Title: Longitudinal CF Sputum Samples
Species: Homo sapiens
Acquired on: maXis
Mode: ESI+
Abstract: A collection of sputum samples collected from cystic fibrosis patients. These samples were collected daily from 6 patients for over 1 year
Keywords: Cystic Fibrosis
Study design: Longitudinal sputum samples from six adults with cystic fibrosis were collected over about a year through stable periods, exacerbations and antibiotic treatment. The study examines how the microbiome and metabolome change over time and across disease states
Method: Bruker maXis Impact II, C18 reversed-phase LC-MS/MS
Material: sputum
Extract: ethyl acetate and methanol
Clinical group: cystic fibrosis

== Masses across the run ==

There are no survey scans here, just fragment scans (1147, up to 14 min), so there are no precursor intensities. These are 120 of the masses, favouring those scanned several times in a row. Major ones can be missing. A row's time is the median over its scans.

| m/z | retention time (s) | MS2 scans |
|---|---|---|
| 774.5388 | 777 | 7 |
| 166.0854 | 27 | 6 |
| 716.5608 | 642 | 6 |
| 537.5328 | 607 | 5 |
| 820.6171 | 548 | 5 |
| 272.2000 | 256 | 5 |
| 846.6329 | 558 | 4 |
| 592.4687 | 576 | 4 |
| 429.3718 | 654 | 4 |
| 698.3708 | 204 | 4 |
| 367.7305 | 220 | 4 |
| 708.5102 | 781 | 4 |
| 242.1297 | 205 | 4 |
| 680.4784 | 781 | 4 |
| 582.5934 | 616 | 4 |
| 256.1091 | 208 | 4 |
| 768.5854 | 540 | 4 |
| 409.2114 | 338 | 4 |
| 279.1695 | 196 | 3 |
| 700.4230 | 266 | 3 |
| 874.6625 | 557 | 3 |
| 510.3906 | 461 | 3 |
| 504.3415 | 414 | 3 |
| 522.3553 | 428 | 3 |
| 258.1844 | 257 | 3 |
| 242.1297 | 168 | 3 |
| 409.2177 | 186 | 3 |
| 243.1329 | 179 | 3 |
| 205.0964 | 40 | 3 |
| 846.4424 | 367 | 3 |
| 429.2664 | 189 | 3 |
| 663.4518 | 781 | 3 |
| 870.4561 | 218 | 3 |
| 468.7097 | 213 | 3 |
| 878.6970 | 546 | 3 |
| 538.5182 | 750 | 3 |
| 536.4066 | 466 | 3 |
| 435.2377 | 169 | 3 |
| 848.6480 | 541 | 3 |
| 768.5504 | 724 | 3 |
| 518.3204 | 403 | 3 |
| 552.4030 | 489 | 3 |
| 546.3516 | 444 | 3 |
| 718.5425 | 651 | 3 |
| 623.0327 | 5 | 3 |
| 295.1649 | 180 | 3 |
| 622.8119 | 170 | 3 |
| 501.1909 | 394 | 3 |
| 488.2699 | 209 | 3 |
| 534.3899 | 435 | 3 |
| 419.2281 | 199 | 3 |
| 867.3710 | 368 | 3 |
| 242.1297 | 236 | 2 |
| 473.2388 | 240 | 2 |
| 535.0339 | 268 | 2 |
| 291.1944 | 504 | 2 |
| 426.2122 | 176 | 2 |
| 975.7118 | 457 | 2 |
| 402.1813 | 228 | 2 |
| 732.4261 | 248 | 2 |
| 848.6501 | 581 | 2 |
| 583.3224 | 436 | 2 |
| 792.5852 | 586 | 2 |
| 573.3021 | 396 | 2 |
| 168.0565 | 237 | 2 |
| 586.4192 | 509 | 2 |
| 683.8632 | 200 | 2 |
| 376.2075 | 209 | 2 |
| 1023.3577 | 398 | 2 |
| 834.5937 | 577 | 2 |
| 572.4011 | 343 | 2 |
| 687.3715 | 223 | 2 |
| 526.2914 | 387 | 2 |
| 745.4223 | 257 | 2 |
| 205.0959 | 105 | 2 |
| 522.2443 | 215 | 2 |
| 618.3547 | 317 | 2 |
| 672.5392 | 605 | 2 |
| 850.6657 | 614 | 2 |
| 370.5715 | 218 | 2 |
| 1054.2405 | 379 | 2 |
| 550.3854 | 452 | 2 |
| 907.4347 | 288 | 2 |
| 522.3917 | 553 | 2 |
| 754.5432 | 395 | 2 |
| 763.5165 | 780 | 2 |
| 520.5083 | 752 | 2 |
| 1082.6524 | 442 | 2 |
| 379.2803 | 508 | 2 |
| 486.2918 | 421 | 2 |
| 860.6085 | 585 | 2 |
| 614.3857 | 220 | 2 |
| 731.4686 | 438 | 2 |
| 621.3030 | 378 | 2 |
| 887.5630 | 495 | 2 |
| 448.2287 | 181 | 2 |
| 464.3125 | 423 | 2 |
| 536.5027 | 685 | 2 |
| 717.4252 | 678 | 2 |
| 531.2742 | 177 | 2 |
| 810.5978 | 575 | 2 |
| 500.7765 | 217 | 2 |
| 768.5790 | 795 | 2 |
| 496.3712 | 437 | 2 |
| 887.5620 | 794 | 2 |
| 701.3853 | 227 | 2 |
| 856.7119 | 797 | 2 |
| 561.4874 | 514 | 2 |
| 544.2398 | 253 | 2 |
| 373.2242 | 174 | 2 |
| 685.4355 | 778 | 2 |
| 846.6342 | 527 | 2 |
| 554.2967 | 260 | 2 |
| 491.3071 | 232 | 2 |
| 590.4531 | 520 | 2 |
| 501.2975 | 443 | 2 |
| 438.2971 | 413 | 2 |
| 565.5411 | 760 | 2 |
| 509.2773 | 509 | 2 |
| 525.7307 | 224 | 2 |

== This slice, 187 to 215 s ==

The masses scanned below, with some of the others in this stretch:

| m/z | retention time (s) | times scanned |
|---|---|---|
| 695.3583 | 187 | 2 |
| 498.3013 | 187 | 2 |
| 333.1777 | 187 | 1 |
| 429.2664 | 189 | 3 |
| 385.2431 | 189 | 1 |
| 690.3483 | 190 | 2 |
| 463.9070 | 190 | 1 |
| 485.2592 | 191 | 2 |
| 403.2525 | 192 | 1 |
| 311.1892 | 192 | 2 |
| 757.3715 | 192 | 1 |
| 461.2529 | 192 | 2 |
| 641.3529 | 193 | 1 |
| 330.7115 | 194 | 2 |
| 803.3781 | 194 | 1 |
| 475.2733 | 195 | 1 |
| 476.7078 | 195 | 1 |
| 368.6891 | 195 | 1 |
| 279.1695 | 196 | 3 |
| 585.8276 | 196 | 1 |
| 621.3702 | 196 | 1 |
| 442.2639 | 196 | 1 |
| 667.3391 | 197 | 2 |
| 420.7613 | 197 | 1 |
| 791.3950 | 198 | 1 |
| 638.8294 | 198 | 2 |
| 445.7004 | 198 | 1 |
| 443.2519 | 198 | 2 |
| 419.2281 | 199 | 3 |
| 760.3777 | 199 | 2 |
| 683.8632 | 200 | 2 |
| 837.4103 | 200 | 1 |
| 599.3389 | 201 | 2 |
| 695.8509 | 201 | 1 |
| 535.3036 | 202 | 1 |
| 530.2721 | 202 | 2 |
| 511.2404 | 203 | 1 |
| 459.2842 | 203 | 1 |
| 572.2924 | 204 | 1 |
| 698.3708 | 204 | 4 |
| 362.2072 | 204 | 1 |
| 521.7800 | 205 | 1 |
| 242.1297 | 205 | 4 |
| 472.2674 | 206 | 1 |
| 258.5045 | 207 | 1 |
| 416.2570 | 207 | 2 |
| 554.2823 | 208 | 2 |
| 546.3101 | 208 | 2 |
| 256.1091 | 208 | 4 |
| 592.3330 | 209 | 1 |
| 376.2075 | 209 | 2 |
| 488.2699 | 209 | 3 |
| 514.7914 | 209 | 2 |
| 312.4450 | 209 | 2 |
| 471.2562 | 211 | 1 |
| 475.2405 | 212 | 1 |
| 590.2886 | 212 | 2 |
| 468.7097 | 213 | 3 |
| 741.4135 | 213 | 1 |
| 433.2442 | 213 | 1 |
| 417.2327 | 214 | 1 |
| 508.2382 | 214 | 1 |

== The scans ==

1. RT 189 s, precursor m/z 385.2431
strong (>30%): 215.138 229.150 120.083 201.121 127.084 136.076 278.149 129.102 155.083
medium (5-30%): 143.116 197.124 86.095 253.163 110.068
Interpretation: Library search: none. No confident formula. Fragments with one fitting formula: 129.102 C6H13N2O+, 86.095 C5H12N+. Possible markers: 86.095 (leucine or isoleucine immonium).

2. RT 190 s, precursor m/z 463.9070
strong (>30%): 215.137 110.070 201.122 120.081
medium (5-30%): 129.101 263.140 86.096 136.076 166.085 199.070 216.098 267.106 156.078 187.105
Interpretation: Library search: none. No confident formula. Fragments with one fitting formula: 136.076 C8H10NO+, 120.081 C8H10N+, 86.096 C5H12N+. Possible markers: 136.076 (tyrosine immonium), 120.081 (phenylalanine immonium), 86.096 (leucine or isoleucine immonium).

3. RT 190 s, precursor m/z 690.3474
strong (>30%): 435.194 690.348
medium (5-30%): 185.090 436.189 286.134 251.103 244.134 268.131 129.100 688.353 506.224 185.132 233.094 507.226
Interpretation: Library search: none. No confident formula.

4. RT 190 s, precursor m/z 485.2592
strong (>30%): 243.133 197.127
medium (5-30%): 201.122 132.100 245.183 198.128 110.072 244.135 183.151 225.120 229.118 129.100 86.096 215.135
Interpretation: Best ion formula, uncertain: C22H37N4O8+. This scan alone may not settle the call. Estimated probability 0.75.
Assigned peaks:
- m/z 86.096 C5H12N+
- m/z 132.100 C6H14NO2+
- m/z 197.127 C10H17N2O2+
- m/z 201.122 C9H17N2O3+
- m/z 229.118 C10H17N2O4+
- m/z 243.133 C11H19N2O4+
- m/z 245.183 C12H25N2O3+

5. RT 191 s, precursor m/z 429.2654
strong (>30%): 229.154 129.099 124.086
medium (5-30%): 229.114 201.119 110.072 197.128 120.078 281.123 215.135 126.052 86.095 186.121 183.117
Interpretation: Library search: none. No confident formula. Fragments with one fitting formula: 124.086 C6H10N3+.

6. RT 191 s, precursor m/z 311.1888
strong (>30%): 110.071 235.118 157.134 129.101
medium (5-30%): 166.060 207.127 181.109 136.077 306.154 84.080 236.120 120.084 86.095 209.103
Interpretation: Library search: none. No confident formula. Fragments with one fitting formula: 84.080 C5H10N+.

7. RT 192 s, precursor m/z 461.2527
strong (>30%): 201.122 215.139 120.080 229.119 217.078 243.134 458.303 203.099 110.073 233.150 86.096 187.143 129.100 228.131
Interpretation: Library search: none. No confident formula. Fragments with one fitting formula: 120.080 C8H10N+, 86.096 C5H12N+. Possible markers: 120.080 (phenylalanine immonium), 86.096 (leucine or isoleucine immonium).

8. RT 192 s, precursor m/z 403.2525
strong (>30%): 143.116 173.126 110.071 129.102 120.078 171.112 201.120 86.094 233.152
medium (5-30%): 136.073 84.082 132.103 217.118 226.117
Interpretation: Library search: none. No confident formula. Fragments with one fitting formula: 129.102 C6H13N2O+, 110.071 C5H8N3+. Possible markers: 110.071 (histidine immonium).

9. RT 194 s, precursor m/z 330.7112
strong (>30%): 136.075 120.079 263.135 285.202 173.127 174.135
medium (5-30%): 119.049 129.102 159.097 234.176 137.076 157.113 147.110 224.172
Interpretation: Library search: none. No confident formula.

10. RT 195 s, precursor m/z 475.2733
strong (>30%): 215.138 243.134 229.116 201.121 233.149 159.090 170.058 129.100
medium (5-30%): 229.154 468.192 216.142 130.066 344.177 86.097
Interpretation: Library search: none. No confident formula. Fragments with one fitting formula: 159.090 C10H11N2+, 86.097 C5H12N+. Possible markers: 159.090 (tryptophan immonium), 86.097 (leucine or isoleucine immonium).

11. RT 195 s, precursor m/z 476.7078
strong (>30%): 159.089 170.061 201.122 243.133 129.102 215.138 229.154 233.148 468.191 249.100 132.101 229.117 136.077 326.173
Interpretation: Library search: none. No confident formula. Fragments with one fitting formula: 132.101 C6H14NO2+.

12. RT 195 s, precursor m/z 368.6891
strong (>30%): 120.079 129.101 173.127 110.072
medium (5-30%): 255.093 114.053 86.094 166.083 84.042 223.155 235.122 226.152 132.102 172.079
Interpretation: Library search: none. No confident formula.

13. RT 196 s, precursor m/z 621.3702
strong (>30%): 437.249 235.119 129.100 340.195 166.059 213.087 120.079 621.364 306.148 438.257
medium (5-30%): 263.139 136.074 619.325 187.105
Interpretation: Likely formula C29H48N8O7 ([M+H]+, ion C29H49N8O7+). Estimated probability 0.87. Likely class: Polypeptides. This scan alone may not settle the call.
Assigned peaks:
- m/z 120.079 C8H10N+
- m/z 136.074 C6H8N4+•
- m/z 213.087 C10H9N6+
- m/z 235.119 C13H17NO3+•
- m/z 263.139 C17H17N3+•
- m/z 306.148 C20H20NO2+
- m/z 340.195 C15H26N5O4+
- m/z 438.257 C22H36N3O6+
- m/z 621.364 precursor

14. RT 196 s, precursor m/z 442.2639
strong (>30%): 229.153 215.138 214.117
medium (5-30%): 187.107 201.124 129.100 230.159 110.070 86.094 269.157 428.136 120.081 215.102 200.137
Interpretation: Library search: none. No confident formula. Fragments with one fitting formula: 120.081 C8H10N+. Possible markers: 120.081 (phenylalanine immonium).

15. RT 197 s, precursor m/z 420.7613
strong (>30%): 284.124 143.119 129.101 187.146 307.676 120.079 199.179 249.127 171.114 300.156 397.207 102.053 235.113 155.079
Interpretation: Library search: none. No confident formula.

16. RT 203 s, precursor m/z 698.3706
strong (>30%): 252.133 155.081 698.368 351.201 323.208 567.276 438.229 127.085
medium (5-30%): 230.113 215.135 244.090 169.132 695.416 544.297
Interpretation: Best ion formula, uncertain: C31H52N7O11+. Estimated probability 0.75.
Assigned peaks:
- m/z 127.085 C6H11N2O+
- m/z 155.081 C7H11N2O2+
- m/z 169.132 C9H17N2O+
- m/z 244.090 C9H14N3O5+
- m/z 252.133 C12H18N3O3+
- m/z 544.297 C29H42N3O7+
- m/z 698.368 precursor

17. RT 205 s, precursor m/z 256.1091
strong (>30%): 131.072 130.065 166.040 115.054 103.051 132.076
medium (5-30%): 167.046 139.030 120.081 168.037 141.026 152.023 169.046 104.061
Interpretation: Tentatively Radafaxine, CC1NC(C)(C)COC1(O)c1cccc(Cl)c1 (C13H18ClNO2, [M+H]+). Estimated probability 0.56.
Chance of each structure for C13H18ClNO2 [M+H]+:
- Radafaxine, CC1NC(C)(C)COC1(O)c1cccc(Cl)c1 0.56
- hydroxybupropion, CC(NC(C)(C)CO)C(=O)c1cccc(Cl)c1 0.33
- 2-(4-chlorophenyl)-3,5,5-trimethylmorpholin-2-ol, CC1NC(C)(C)COC1(O)c1ccc(Cl)cc1 0.03
- not listed 0.08
Assigned peaks:
- m/z 104.061 C8H8+•
- m/z 115.054 C9H7+
- m/z 120.081 C8H10N+
- m/z 130.065 C9H8N+
- m/z 131.072 C9H9N+•
- m/z 139.030 C8H8Cl+
- m/z 166.040 C9H9ClN+

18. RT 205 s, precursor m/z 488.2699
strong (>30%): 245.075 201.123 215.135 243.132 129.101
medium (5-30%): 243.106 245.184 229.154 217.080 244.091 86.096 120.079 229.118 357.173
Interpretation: Likely formula C21H37N5O8 ([M+H]+, ion C21H38N5O8+). Estimated probability 0.85.
Assigned peaks:
- m/z 86.096 C5H12N+
- m/z 129.101 C6H13N2O+
- m/z 201.123 C9H17N2O3+
- m/z 217.080 C8H13N2O5+
- m/z 229.154 C11H21N2O3+
- m/z 243.106 C8H19O8+
- m/z 243.132 C11H19N2O4+
- m/z 244.091 C9H14N3O5+
- m/z 245.075 C9H13N2O6+
- m/z 245.184 C12H25N2O3+

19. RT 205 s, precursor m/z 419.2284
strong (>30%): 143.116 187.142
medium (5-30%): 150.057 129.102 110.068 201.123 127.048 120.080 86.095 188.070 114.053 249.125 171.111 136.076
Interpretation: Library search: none. No confident formula. Fragments with one fitting formula: 136.076 C8H10NO+, 129.102 C6H13N2O+, 120.080 C8H10N+, 86.095 C5H12N+. Possible markers: 120.080 (phenylalanine immonium), 86.095 (leucine or isoleucine immonium).

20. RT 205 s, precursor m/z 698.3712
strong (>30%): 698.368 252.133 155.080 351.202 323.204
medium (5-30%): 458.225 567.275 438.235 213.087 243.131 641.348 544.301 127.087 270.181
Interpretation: Likely formula C31H51N7O11 ([M+H]+, ion C31H52N7O11+). Estimated probability 0.71.
Assigned peaks:
- m/z 155.080 C7H11N2O2+
- m/z 213.087 C10H9N6+
- m/z 243.131 C9H17N5O3+•
- m/z 252.133 C12H18N3O3+
- m/z 438.235 C22H34N2O7+•
- m/z 458.225 C24H32N3O6+
- m/z 544.301 C29H42N3O7+
- m/z 641.348 C29H49N6O10+
- m/z 698.368 precursor

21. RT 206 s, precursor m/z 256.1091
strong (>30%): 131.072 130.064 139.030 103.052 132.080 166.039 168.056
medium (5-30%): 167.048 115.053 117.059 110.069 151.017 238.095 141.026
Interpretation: Tentatively Radafaxine, CC1NC(C)(C)COC1(O)c1cccc(Cl)c1 (C13H18ClNO2, [M+H]+). This scan alone may not settle the call. Estimated probability 0.52.
Chance of each structure for C13H18ClNO2 [M+H]+:
- Radafaxine, CC1NC(C)(C)COC1(O)c1cccc(Cl)c1 0.52
- hydroxybupropion, CC(NC(C)(C)CO)C(=O)c1cccc(Cl)c1 0.26
- 2-(4-chlorophenyl)-3,5,5-trimethylmorpholin-2-ol, CC1NC(C)(C)COC1(O)c1ccc(Cl)cc1 0.06
- not listed 0.16
Assigned peaks:
- m/z 115.053 C9H7+
- m/z 130.064 C9H8N+
- m/z 131.072 C9H9N+•
- m/z 132.080 C9H10N+
- m/z 139.030 C8H8Cl+
- m/z 151.017 C8H6ClN+•
- m/z 167.048 C9H10ClN+•
- m/z 168.056 C9H11ClN+

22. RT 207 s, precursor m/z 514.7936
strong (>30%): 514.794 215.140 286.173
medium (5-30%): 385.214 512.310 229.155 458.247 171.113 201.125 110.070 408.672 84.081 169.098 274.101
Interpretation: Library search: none. No confident formula. Fragments with one fitting formula: 110.070 C5H8N3+, 84.081 C5H10N+. Possible markers: 110.070 (histidine immonium), 84.081 (lysine or pipecolate immonium).

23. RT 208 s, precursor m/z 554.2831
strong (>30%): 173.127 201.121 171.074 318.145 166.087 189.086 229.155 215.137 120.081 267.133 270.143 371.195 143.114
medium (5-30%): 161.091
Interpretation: Likely formula C25H39N5O9 ([M+H]+, ion C25H40N5O9+). This scan alone may not settle the call. Estimated probability 0.74.
Assigned peaks:
- m/z 120.081 C8H10N+
- m/z 161.091 C6H13N2O3+
- m/z 171.074 C5H9N5O2+•
- m/z 173.127 C8H17N2O2+
- m/z 189.086 C7H13N2O4+
- m/z 229.155 C14H19N3+•
- m/z 267.133 C13H19N2O4+
- m/z 270.143 C12H20N3O4+
- m/z 318.145 C18H22O5+•
- m/z 371.195 C21H27N2O4+

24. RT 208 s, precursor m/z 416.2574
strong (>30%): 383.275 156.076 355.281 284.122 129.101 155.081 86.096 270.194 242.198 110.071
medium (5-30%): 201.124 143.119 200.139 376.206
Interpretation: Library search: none. No confident formula. Fragments with one fitting formula: 86.096 C5H12N+. Possible markers: 86.096 (leucine or isoleucine immonium).

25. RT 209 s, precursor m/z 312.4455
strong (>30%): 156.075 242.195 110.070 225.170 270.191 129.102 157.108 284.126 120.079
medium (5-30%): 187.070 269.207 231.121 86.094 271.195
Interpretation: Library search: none. No confident formula. Fragments with one fitting formula: 110.070 C5H8N3+. Possible markers: 110.070 (histidine immonium).

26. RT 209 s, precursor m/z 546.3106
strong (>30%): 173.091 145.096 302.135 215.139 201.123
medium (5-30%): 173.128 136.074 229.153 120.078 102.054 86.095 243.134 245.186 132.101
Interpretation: Best ion formula, uncertain: C24H44N5O9+. Estimated probability 0.65.
Assigned peaks:
- m/z 86.095 C5H12N+
- m/z 102.054 C4H8NO2+
- m/z 132.101 C6H14NO2+
- m/z 136.074 C8H10NO+
- m/z 145.096 C6H13N2O2+
- m/z 173.091 C7H13N2O3+
- m/z 173.128 C8H17N2O2+
- m/z 201.123 C9H17N2O3+
- m/z 215.139 C10H19N2O3+
- m/z 229.153 C11H21N2O3+
- m/z 243.134 C14H17N3O+•
- m/z 245.186 C15H23N3+•
- m/z 302.135 C14H22O7+•

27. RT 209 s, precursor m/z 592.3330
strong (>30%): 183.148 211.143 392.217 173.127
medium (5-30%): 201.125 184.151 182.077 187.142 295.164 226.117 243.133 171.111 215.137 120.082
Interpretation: [M+H]+ of C29H45N5O8; a weak lead is CC(C)CC(N)C(=O)NC(Cc1ccc(O)cc1)C(=O)N1CCCC1C(=O)NC(CC(C)C)C(=O)NC(CO)C(=O)O or something close to it. Estimated probability 0.51.
Assigned peaks:
- m/z 171.111 C8H15N2O2+
- m/z 173.127 C8H17N2O2+
- m/z 183.148 C10H19N2O+
- m/z 201.125 C12H15N3+•
- m/z 211.143 C11H19N2O2+
- m/z 215.137 C10H19N2O3+
- m/z 226.117 C10H16N3O3+
- m/z 243.133 C11H19N2O4+
- m/z 295.164 C15H23N2O4+
- m/z 392.217 C20H30N3O5+

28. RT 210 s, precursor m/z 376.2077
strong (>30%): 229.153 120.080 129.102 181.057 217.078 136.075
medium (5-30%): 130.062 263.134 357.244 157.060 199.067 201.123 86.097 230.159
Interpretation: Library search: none. No confident formula. Fragments with one fitting formula: 157.060 C6H9N2O3+, 136.075 C8H10NO+, 129.102 C6H13N2O+, 120.080 C8H10N+. Possible markers: 136.075 (tyrosine immonium), 120.080 (phenylalanine immonium).

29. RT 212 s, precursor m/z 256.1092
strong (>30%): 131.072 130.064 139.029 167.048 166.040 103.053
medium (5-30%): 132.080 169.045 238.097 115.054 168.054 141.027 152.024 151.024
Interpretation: [M+H]+ of C13H18ClNO2, probably Radafaxine, CC1NC(C)(C)COC1(O)c1cccc(Cl)c1. Estimated probability 0.75. Likely class: Oxazinanes.
Chance of each structure for C13H18ClNO2 [M+H]+:
- Radafaxine, CC1NC(C)(C)COC1(O)c1cccc(Cl)c1 0.75
- hydroxybupropion, CC(NC(C)(C)CO)C(=O)c1cccc(Cl)c1 0.12
- 2-(4-chlorophenyl)-3,5,5-trimethylmorpholin-2-ol, CC1NC(C)(C)COC1(O)c1ccc(Cl)cc1 0.04
- not listed 0.09
Assigned peaks:
- m/z 103.053 C8H7+
- m/z 115.054 C9H7+
- m/z 130.064 C9H8N+
- m/z 131.072 C9H9N+•
- m/z 132.080 C9H10N+
- m/z 139.029 C8H8Cl+
- m/z 166.040 C9H9ClN+
- m/z 167.048 C9H10ClN+•
- m/z 238.097 C13H17ClNO+

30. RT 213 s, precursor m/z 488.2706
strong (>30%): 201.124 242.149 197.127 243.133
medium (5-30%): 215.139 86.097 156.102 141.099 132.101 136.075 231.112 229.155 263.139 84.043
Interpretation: Likely formula C21H37N5O8 ([M+H]+, ion C21H38N5O8+). Estimated probability 0.91.
Assigned peaks:
- m/z 84.043 C4H6NO+
- m/z 86.097 C5H12N+
- m/z 132.101 C6H14NO2+
- m/z 136.075 C8H10NO+
- m/z 197.127 C10H17N2O2+
- m/z 215.139 C13H17N3+•
- m/z 231.112 C13H15N2O2+
- m/z 242.149 C11H20N3O3+
- m/z 243.133 C11H19N2O4+

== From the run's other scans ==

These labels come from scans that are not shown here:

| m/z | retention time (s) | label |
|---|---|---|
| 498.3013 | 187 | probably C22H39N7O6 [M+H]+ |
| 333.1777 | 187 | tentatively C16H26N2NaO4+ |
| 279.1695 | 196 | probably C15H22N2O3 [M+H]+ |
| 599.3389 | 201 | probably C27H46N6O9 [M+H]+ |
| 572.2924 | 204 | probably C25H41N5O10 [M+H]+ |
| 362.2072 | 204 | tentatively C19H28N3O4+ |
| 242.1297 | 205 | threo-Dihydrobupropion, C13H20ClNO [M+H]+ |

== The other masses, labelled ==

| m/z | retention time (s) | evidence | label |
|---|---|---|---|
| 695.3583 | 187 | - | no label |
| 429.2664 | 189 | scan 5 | no label |
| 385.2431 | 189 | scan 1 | no label |
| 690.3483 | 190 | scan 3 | no label |
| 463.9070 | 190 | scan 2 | no label |
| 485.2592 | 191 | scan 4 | tentatively C22H37N4O8+ |
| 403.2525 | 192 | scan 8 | no label |
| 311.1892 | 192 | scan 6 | no label |
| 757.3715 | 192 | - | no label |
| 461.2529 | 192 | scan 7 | no label |
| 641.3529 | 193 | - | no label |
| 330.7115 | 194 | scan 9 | no label |
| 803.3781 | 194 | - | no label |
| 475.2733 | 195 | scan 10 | no label |
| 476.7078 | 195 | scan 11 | no label |
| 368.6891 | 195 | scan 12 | no label |
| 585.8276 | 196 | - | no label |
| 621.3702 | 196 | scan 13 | probably C29H48N8O7 [M+H]+ |
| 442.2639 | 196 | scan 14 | no label |
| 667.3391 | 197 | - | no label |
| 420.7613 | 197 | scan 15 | no label |
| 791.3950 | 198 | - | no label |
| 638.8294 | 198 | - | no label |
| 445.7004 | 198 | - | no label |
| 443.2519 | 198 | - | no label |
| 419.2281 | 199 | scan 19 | no label |
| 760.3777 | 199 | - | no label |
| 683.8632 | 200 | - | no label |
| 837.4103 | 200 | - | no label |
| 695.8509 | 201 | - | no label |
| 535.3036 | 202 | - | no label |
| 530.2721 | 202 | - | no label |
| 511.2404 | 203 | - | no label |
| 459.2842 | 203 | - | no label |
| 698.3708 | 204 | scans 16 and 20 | probably C31H51N7O11 [M+H]+ |
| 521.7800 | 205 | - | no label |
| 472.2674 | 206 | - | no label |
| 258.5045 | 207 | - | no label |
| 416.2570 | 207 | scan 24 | no label |
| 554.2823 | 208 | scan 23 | probably C25H39N5O9 [M+H]+ |
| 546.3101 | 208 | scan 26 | tentatively C24H44N5O9+ |
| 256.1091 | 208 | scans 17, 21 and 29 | likely Radafaxine, C13H18ClNO2 [M+H]+ |
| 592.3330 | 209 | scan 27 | tentatively CC(C)CC(N)C(=O)NC(Cc1ccc(O)cc1)C(=O)N1CCCC1C(=O)NC(CC(C)C)C(=O)NC(CO)C(=O)O or an isomer, C29H45N5O8 [M+H]+ |
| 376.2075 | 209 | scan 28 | no label |
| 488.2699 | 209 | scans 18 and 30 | probably C21H37N5O8 [M+H]+ |
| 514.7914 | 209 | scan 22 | no label |
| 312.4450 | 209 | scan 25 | no label |
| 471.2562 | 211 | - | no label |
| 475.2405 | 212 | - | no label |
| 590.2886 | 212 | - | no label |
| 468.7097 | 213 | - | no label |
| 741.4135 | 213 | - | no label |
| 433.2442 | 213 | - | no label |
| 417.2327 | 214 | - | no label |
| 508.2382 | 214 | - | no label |